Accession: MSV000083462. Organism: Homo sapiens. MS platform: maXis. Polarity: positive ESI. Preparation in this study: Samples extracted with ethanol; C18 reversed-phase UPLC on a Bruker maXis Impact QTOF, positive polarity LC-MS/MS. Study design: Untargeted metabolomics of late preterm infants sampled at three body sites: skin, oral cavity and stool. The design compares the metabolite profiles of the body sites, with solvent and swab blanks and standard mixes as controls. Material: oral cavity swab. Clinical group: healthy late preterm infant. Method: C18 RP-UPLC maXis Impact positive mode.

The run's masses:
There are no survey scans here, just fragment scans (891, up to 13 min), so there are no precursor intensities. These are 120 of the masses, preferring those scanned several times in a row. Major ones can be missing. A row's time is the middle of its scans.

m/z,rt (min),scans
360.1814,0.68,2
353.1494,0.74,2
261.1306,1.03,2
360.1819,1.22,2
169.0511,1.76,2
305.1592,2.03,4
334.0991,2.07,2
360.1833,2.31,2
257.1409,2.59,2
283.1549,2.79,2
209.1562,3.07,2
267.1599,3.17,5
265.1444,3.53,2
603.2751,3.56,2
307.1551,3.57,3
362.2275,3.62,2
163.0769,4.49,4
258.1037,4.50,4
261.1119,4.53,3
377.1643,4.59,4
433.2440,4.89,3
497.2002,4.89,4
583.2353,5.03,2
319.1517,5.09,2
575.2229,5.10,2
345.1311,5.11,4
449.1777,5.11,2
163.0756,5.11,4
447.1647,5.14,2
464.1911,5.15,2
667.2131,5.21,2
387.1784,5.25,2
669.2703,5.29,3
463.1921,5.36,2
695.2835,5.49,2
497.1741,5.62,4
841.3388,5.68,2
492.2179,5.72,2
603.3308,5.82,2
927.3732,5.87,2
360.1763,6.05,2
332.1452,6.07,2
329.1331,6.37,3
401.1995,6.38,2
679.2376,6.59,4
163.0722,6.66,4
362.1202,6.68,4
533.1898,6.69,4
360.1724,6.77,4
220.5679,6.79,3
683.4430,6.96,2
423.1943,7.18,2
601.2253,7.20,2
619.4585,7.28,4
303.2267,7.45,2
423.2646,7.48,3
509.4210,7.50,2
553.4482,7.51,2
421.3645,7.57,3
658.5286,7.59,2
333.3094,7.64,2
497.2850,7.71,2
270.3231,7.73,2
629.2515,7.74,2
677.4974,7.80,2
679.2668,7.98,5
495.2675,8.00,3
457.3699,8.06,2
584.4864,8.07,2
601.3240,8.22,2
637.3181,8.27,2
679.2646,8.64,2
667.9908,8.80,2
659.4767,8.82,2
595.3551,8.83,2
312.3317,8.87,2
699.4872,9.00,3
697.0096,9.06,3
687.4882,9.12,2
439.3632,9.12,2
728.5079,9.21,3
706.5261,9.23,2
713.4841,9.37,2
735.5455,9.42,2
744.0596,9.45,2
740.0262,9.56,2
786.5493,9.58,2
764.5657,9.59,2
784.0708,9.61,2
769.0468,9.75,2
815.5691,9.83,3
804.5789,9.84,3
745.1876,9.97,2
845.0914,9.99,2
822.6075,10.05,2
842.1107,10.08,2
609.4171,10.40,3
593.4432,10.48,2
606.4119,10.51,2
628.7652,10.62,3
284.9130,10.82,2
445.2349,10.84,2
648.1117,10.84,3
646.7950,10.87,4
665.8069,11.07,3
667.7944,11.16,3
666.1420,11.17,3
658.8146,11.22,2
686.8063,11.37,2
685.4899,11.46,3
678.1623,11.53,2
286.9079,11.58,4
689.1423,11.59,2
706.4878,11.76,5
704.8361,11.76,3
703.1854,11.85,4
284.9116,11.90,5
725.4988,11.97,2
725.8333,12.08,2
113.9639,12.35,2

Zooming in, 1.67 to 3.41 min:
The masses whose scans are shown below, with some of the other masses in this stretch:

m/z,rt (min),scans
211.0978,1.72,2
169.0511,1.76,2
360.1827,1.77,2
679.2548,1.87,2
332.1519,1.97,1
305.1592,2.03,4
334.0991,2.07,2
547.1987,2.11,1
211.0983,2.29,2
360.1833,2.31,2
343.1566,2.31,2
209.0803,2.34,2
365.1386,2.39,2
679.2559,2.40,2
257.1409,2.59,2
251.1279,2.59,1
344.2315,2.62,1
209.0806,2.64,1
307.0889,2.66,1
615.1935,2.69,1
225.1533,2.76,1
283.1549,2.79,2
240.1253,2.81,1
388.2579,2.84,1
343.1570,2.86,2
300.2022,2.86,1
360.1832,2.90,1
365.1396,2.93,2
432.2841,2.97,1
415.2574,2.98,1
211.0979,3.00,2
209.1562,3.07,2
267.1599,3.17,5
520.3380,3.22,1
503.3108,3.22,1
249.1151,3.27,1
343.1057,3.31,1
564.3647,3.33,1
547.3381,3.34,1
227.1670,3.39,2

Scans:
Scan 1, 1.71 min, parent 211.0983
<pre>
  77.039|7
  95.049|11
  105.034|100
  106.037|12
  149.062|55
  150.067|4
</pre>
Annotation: Likely 2-(2-Hydroxyethoxy)ethyl benzoate, O=C(OCCOCCO)c1ccccc1 (C11H14O4, [M+H]+). Estimated probability 0.75. Likely class: Benzene and substituted derivatives.
Peak formulas, by exact mass:
- 105.034: C7H5O+ benzoyl
- 95.049: C6H7O+
- 77.039: C6H5+ phenyl
Ranked candidates for C11H14O4 [M+H]+:
- 75% 2-(2-Hydroxyethoxy)ethyl benzoate, O=C(OCCOCCO)c1ccccc1
- 25% other

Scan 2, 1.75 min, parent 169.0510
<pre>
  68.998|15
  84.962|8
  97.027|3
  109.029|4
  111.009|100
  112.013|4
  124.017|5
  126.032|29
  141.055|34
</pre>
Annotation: Tentatively 2,6-Dimethoxyquinone, COC1=CC(=O)C=C(OC)C1=O (C8H8O4, [M+H]+). Estimated probability 0.60. Likely class: Organooxygen compounds.
Peak formulas, by exact mass:
- 141.055: C7H9O3+ (loss of CO)
- 111.009: C5H3O3+ (loss of C3H6O)
- 109.029: C6H5O2+ (loss of C2H4O2)
- 68.998: C3HO2+
Ranked candidates for C8H8O4 [M+H]+:
- 60% 2,6-Dimethoxyquinone, COC1=CC(=O)C=C(OC)C1=O
- 14% 2,5-Dimethoxy-1,4-benzoquinone, COC1=CC(=O)C(OC)=CC1=O
- 5% 4,5-dimethoxycyclohexa-3,5-diene-1,2-dione, COC1=CC(=O)C(=O)C=C1OC
- 4% 3,5-dimethoxycyclohexa-3,5-diene-1,2-dione, COC1=CC(=O)C(=O)C(OC)=C1
- 17% other

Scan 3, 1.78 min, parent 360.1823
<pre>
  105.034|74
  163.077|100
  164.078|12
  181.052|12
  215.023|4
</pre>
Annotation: Tentatively Di(propylene glycol) dibenzoate, CC(COCC(C)OC(=O)c1ccccc1)OC(=O)c1ccccc1 (C20H22O5, [M+NH4]+). Estimated probability 0.63.
Peak formulas, by exact mass:
- 163.077: C10H11O2+
- 105.034: C7H5O+
Ranked candidates for C20H22O5 [M+NH4]+:
- 63% Di(propylene glycol) dibenzoate, CC(COCC(C)OC(=O)c1ccccc1)OC(=O)c1ccccc1
- 14% 2-(2-benzoyloxypropoxy)propyl benzoate, CC(COC(=O)c1ccccc1)OCC(C)OC(=O)c1ccccc1
- 6% 2-(1-benzoyloxypropan-2-yloxy)propyl benzoate, CC(COC(=O)c1ccccc1)OC(C)COC(=O)c1ccccc1
- 4% 3-(3-benzoyloxypropoxy)propyl benzoate, O=C(OCCCOCCCOC(=O)c1ccccc1)c1ccccc1
- 13% other

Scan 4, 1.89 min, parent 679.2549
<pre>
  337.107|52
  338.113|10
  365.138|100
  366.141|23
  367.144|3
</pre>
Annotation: Formula candidates: C33H43O15+, score 0.16. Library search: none.

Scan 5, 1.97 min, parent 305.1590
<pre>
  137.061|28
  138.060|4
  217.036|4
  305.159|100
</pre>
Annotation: Likely Hexaethylene glycol, OCCOCCOCCOCCOCCOCCO (C12H26O7, [M+Na]+). This ion alone may not settle the call. Estimated probability 0.80.
Peak formulas, by exact mass:
- 305.159: precursor
- 137.061: C8H9O2+

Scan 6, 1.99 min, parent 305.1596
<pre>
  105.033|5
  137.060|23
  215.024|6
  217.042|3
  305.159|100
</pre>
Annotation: Likely Hexaethylene glycol, OCCOCCOCCOCCOCCOCCO (C12H26O7, [M+Na]+). This ion alone may not settle the call. Estimated probability 0.76.
Peak formulas, by exact mass:
- 305.159: precursor
- 137.060: C8H9O2+

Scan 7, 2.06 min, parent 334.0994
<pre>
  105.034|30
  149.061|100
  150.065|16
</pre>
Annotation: No confident formula. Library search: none.

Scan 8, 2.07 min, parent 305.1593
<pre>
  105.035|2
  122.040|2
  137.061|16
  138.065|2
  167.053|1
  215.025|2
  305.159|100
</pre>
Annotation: Likely Hexaethylene glycol, OCCOCCOCCOCCOCCOCCO (C12H26O7, [M+Na]+). This ion alone may not settle the call. Estimated probability 0.77.
Peak formulas, by exact mass:
- 305.159: precursor
- 137.061: C8H9O2+
- 105.035: C7H5O+

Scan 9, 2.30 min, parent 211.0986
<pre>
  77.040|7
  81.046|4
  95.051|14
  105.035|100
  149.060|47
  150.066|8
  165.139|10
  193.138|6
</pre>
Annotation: Likely 2-(2-Hydroxyethoxy)ethyl benzoate, O=C(OCCOCCO)c1ccccc1 (C11H14O4, [M+H]+). Estimated probability 0.74. Likely class: Benzene and substituted derivatives.
Peak formulas, by exact mass:
- 149.060: C9H9O2+ (piece *CCOC(=O)c1ccccc1)
- 105.035: C7H5O+ benzoyl
- 95.051: C6H7O+
- 77.040: C6H5+ phenyl
Ranked candidates for C11H14O4 [M+H]+:
- 74% 2-(2-Hydroxyethoxy)ethyl benzoate, O=C(OCCOCCO)c1ccccc1
- 26% other

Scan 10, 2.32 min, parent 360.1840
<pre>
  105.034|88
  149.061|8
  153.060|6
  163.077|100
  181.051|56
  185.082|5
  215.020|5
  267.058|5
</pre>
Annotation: Tentatively Di(propylene glycol) dibenzoate, CC(COCC(C)OC(=O)c1ccccc1)OC(=O)c1ccccc1 (C20H22O5, [M+NH4]+). Estimated probability 0.59. Likely class: Benzene and substituted derivatives.
Peak formulas, by exact mass:
- 185.082: C9H13O4+
- 181.051: C9H9O4+
- 163.077: C10H11O2+
- 149.061: C9H9O2+
- 105.034: C7H5O+
Ranked candidates for C20H22O5 [M+NH4]+:
- 59% Di(propylene glycol) dibenzoate, CC(COCC(C)OC(=O)c1ccccc1)OC(=O)c1ccccc1
- 14% 2-(2-benzoyloxypropoxy)propyl benzoate, CC(COC(=O)c1ccccc1)OCC(C)OC(=O)c1ccccc1
- 6% 2-(1-benzoyloxypropan-2-yloxy)propyl benzoate, CC(COC(=O)c1ccccc1)OC(C)COC(=O)c1ccccc1
- 4% 3-(3-benzoyloxypropoxy)propyl benzoate, O=C(OCCCOCCCOC(=O)c1ccccc1)c1ccccc1
- 17% other

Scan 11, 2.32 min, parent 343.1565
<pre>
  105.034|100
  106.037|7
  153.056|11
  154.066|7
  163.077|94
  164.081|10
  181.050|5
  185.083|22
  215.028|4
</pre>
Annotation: Likely Di(propylene glycol) dibenzoate, CC(COCC(C)OC(=O)c1ccccc1)OC(=O)c1ccccc1 or a close isomer (C20H22O5, [M+H]+). Estimated probability 0.74.
Peak formulas, by exact mass:
- 185.083: C9H13O4+
- 181.050: C9H9O4+
- 163.077: C10H11O2+
- 153.056: C8H9O3+
- 105.034: C7H5O+
Ranked candidates for C20H22O5 [M+H]+:
- 41% Di(propylene glycol) dibenzoate, CC(COCC(C)OC(=O)c1ccccc1)OC(=O)c1ccccc1
- 19% 2-(2-benzoyloxypropoxy)propyl benzoate, CC(COC(=O)c1ccccc1)OCC(C)OC(=O)c1ccccc1
- 9% 3-(3-benzoyloxypropoxy)propyl benzoate, O=C(OCCCOCCCOC(=O)c1ccccc1)c1ccccc1
- 7% 2-(1-benzoyloxypropan-2-yloxy)propyl benzoate, CC(COC(=O)c1ccccc1)OC(C)COC(=O)c1ccccc1
- 24% other

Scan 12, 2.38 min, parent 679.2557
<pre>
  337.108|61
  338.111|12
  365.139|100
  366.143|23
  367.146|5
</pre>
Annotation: Formula candidates: C40H39O10+, score 0.16. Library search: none.

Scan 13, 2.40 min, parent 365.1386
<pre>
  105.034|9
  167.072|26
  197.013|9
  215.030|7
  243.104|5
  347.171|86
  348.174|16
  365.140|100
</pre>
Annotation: Ion formula probably C20H22NaO5+. This ion alone may not settle the call.

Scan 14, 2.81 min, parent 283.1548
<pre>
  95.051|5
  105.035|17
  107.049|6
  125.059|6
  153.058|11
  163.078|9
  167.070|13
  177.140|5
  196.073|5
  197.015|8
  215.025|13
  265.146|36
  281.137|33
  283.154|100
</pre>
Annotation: Ion formula probably C15H23O5+. This scan alone may not settle the call. Estimated probability 0.68.
Peak formulas, by exact mass:
- 283.154: precursor
- 265.146: C15H21O4+ (loss of H2O)
- 167.070: C9H11O3+
- 125.059: C7H9O2+
- 107.049: C7H7O+
- 105.035: C7H5O+

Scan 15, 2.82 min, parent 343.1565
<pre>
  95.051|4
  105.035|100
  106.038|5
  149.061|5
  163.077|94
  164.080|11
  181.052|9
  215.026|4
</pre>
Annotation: Tentatively Di(propylene glycol) dibenzoate, CC(COCC(C)OC(=O)c1ccccc1)OC(=O)c1ccccc1 (C20H22O5, [M+H]+). Estimated probability 0.60. Likely class: Benzene and substituted derivatives.
Peak formulas, by exact mass:
- 181.052: C9H9O4+
- 163.077: C10H11O2+
- 149.061: C9H9O2+
- 105.035: C7H5O+
Ranked candidates for C20H22O5 [M+H]+:
- 60% Di(propylene glycol) dibenzoate, CC(COCC(C)OC(=O)c1ccccc1)OC(=O)c1ccccc1
- 11% 2-(2-benzoyloxypropoxy)propyl benzoate, CC(COC(=O)c1ccccc1)OCC(C)OC(=O)c1ccccc1
- 10% 3-(3-benzoyloxypropoxy)propyl benzoate, O=C(OCCCOCCCOC(=O)c1ccccc1)c1ccccc1
- 9% 2-(1-benzoyloxypropan-2-yloxy)propyl benzoate, CC(COC(=O)c1ccccc1)OC(C)COC(=O)c1ccccc1
- 10% other

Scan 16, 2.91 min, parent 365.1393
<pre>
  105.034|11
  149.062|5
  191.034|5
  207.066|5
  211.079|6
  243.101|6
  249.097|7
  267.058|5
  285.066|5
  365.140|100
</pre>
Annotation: C20H22NaO5+; most likely C20H22O5 as [M+Na]+. No structure assigned. Estimated probability 0.82. Likely class: Benzene and substituted derivatives. This scan alone may not settle the call.
Peak formulas, by exact mass:
- 365.140: precursor
- 207.066: C11H11O4+
- 191.034: C10H7O4+
- 149.062: C9H9O2+
- 105.034: C7H5O+
Ranked candidates for C20H22O5 [M+Na]+:
- 23% Di(propylene glycol) dibenzoate, CC(COCC(C)OC(=O)c1ccccc1)OC(=O)c1ccccc1
- 16% 2-(2-benzoyloxypropoxy)propyl benzoate, CC(COC(=O)c1ccccc1)OCC(C)OC(=O)c1ccccc1
- 12% 3-(3-benzoyloxypropoxy)propyl benzoate, O=C(OCCCOCCCOC(=O)c1ccccc1)c1ccccc1
- 5% 2-(1-benzoyloxypropan-2-yloxy)propyl benzoate, CC(COC(=O)c1ccccc1)OC(C)COC(=O)c1ccccc1
- 44% other

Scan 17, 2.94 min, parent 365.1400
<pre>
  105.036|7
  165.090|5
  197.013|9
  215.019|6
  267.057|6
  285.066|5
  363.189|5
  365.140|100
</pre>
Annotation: Ion formula probably C20H22NaO5+. This ion alone may not settle the call.

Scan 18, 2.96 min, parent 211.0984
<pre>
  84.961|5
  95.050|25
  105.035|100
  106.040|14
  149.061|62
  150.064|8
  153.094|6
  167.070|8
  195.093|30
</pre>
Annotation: Likely 2-(2-Hydroxyethoxy)ethyl benzoate, O=C(OCCOCCO)c1ccccc1 (C11H14O4, [M+H]+). Estimated probability 0.73. Likely class: Benzene and substituted derivatives.
Peak formulas, by exact mass:
- 167.070: C9H11O3+ (loss of C2H4O)
- 149.061: C9H9O2+ (piece *CCOC(=O)c1ccccc1)
- 105.035: C7H5O+ benzoyl
- 95.050: C6H7O+
Ranked candidates for C11H14O4 [M+H]+:
- 73% 2-(2-Hydroxyethoxy)ethyl benzoate, O=C(OCCOCCO)c1ccccc1
- 27% other

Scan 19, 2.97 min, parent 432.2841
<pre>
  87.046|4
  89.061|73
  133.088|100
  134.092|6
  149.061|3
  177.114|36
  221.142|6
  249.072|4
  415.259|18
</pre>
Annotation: Likely Nonaethylene glycol, OCCOCCOCCOCCOCCOCCOCCOCCOCCO (C18H38O10, [M+NH4]+). Estimated probability 0.87.
Peak formulas, by exact mass:
- 415.259: C18H39O10+ (loss of NH3)
- 177.114: C8H17O4+ (piece *CCOCCOCCOCCO)
- 133.088: C6H13O3+ (piece *CCOCCOCCO)
- 89.061: C4H9O2+ (piece *CCOCCO)
Ranked candidates for C18H38O10 [M+NH4]+:
- 87% Nonaethylene glycol, OCCOCCOCCOCCOCCOCCOCCOCCOCCO
- 13% other

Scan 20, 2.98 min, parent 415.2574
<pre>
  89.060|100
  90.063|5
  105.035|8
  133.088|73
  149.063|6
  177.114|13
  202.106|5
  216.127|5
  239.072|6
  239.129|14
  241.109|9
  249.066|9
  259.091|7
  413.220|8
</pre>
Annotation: Elutes with scan 19, and together they fit one molecule, C18H38O10, as [M+NH4]+ there and [M+H]+ here. Likely Nonaethylene glycol, OCCOCCOCCOCCOCCOCCOCCOCCOCCO (C18H38O10, [M+H]+). Estimated probability 0.77. Likely class: Organooxygen compounds.
Peak formulas, by exact mass:
- 177.114: C8H17O4+ (piece *CCOCCOCCOCCO)
- 133.088: C6H13O3+ (piece *CCOCCOCCO)
- 105.035: C7H5O+
- 89.060: C4H9O2+ (piece *CCOCCO)
Ranked candidates for C18H38O10 [M+H]+:
- 77% Nonaethylene glycol, OCCOCCOCCOCCOCCOCCOCCOCCOCCO
- 23% other

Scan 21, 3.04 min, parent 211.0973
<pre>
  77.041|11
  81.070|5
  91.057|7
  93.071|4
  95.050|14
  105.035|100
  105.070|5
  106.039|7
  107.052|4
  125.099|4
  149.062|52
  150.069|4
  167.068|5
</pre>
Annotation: Likely 2-(2-Hydroxyethoxy)ethyl benzoate, O=C(OCCOCCO)c1ccccc1 (C11H14O4, [M+H]+). Estimated probability 0.73. Likely class: Benzene and substituted derivatives.
Peak formulas, by exact mass:
- 149.062: C9H9O2+ (piece *CCOC(=O)c1ccccc1)
- 105.070: C8H9+
- 105.035: C7H5O+ benzoyl
- 95.050: C6H7O+
- 93.071: C7H9+
- 81.070: C6H9+
Ranked candidates for C11H14O4 [M+H]+:
- 73% 2-(2-Hydroxyethoxy)ethyl benzoate, O=C(OCCOCCO)c1ccccc1
- 27% other

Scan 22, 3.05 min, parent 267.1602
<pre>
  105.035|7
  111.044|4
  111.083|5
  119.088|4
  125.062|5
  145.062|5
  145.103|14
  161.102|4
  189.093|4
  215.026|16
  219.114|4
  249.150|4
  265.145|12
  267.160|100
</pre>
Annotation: Ion formula probably C15H23O4+.

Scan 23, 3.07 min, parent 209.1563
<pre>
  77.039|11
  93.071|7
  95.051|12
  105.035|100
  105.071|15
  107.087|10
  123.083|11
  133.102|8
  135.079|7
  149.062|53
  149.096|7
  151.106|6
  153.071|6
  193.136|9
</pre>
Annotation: Ion formula probably C13H21O2+. This scan alone may not settle the call. Estimated probability 0.90.
Peak formulas, by exact mass:
- 149.096: C10H13O+ (loss of C3H8O)
- 135.079: C9H11O+ (loss of C4H10O)
- 133.102: C10H13+ (loss of C3H8O2)
- 107.087: C8H11+
- 105.071: C8H9+
- 105.035: C7H5O+
- 93.071: C7H9+
- 77.039: C6H5+

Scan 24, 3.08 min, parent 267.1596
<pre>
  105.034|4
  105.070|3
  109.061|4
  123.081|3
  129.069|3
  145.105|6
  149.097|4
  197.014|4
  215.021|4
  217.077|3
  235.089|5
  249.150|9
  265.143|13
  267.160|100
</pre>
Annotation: Ion formula C15H23O4+; adduct and structure open.

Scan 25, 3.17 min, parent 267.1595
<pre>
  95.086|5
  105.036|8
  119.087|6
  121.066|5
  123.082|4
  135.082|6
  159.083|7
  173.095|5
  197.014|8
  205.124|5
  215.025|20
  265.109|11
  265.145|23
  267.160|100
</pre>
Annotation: Ion formula probably C15H23O4+.

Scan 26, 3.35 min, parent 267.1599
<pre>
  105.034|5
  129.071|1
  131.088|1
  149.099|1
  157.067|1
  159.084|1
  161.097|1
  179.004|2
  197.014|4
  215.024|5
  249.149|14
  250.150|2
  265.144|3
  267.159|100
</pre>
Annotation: C13H24NaO4+; most likely C13H24O4 as [M+Na]+. No structure assigned. This scan alone may not settle the call. Estimated probability 0.81.
Peak formulas, by exact mass:
- 267.159: precursor
- 249.149: C13H22NaO3+ (loss of H2O)
- 161.097: C11H13O+
- 131.088: C10H11+
- 129.071: C10H9+
- 105.034: C7H5O+
Ranked candidates for C13H24O4 [M+Na]+:
- 33% Brassylic acid, O=C(O)CCCCCCCCCCCC(=O)O
- 3% 7-Megastigmene-3,5,6,9-tetraol, CC(O)C=CC1(O)C(C)(C)CC(O)CC1(C)O
- 64% other

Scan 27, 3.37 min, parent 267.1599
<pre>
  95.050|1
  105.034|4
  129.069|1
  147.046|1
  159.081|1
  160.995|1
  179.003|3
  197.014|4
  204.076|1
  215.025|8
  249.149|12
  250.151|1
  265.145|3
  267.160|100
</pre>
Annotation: Ion formula C13H24NaO4+; adduct and structure open. This scan alone may not settle the call.

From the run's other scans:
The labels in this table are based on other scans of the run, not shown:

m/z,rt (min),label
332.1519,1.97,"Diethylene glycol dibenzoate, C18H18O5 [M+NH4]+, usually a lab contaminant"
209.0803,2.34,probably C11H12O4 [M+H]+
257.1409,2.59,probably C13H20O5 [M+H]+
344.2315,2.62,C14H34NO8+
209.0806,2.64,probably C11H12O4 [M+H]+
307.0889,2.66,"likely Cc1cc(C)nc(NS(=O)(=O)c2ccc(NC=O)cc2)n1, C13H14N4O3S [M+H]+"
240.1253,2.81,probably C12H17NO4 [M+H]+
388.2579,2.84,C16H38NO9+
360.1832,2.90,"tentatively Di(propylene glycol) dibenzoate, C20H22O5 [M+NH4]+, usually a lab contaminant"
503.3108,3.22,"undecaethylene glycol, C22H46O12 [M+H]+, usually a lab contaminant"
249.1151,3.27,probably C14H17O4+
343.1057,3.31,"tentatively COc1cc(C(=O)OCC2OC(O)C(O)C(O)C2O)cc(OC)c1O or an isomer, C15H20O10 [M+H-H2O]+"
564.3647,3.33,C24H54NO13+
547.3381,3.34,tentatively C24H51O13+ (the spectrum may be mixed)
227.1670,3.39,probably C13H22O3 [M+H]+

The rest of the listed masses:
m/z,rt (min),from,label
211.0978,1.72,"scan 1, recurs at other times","likely 2-(2-Hydroxyethoxy)ethyl benzoate, C11H14O4 [M+H]+, usually a lab contaminant (perhaps background, or a peak's tail)"
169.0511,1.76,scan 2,"tentatively 2,6-Dimethoxyquinone, C8H8O4 [M+H]+"
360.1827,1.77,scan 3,"tentatively Di(propylene glycol) dibenzoate, C20H22O5 [M+NH4]+, usually a lab contaminant"
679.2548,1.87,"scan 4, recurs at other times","unknown (perhaps background, or a peak's tail)"
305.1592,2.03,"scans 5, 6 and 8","likely Hexaethylene glycol, C12H26O7 [M+Na]+, usually a lab contaminant"
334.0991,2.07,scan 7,unknown
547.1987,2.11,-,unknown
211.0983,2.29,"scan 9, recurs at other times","likely 2-(2-Hydroxyethoxy)ethyl benzoate, C11H14O4 [M+H]+, usually a lab contaminant (perhaps background, or a peak's tail)"
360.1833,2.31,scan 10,"tentatively Di(propylene glycol) dibenzoate, C20H22O5 [M+NH4]+, usually a lab contaminant"
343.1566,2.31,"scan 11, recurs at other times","likely Di(propylene glycol) dibenzoate or an isomer, C20H22O5 [M+H]+, usually a lab contaminant (perhaps background, or a peak's tail)"
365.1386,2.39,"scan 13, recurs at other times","tentatively C20H22NaO5+ (perhaps background, or a peak's tail)"
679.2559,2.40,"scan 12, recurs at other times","unknown (perhaps background, or a peak's tail)"
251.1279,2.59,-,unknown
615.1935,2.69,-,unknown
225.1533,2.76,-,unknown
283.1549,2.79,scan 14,tentatively C15H23O5+
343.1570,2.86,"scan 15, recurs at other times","tentatively Di(propylene glycol) dibenzoate, C20H22O5 [M+H]+, usually a lab contaminant (perhaps background, or a peak's tail)"
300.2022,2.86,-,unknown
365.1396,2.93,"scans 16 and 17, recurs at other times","probably C20H22O5 [M+Na]+ (perhaps background, or a peak's tail)"
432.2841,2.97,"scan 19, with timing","probably [M+NH4]+ of the molecule that gives 415.2574 (likely Nonaethylene glycol), usually a lab contaminant"
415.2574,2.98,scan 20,"likely Nonaethylene glycol, C18H38O10 [M+H]+, usually a lab contaminant"
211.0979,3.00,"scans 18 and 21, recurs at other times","likely 2-(2-Hydroxyethoxy)ethyl benzoate, C11H14O4 [M+H]+, usually a lab contaminant (perhaps background, or a peak's tail)"
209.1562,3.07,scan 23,tentatively C13H21O2+
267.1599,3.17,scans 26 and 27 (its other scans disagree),probably C13H24O4 [M+Na]+
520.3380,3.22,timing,"probably [M+NH4]+ of the molecule that gives 503.3108 (undecaethylene glycol), usually a lab contaminant"

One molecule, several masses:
- At 2.98 min, 2 masses probably come from one molecule, likely Nonaethylene glycol (C18H38O10), usually a lab contaminant: 415.2574 [M+H]+ and 432.2841 [M+NH4]+.
- At 3.22 min, 2 masses probably come from one molecule, undecaethylene glycol (C22H46O12), usually a lab contaminant: 503.3108 [M+H]+ and 520.3380 [M+NH4]+.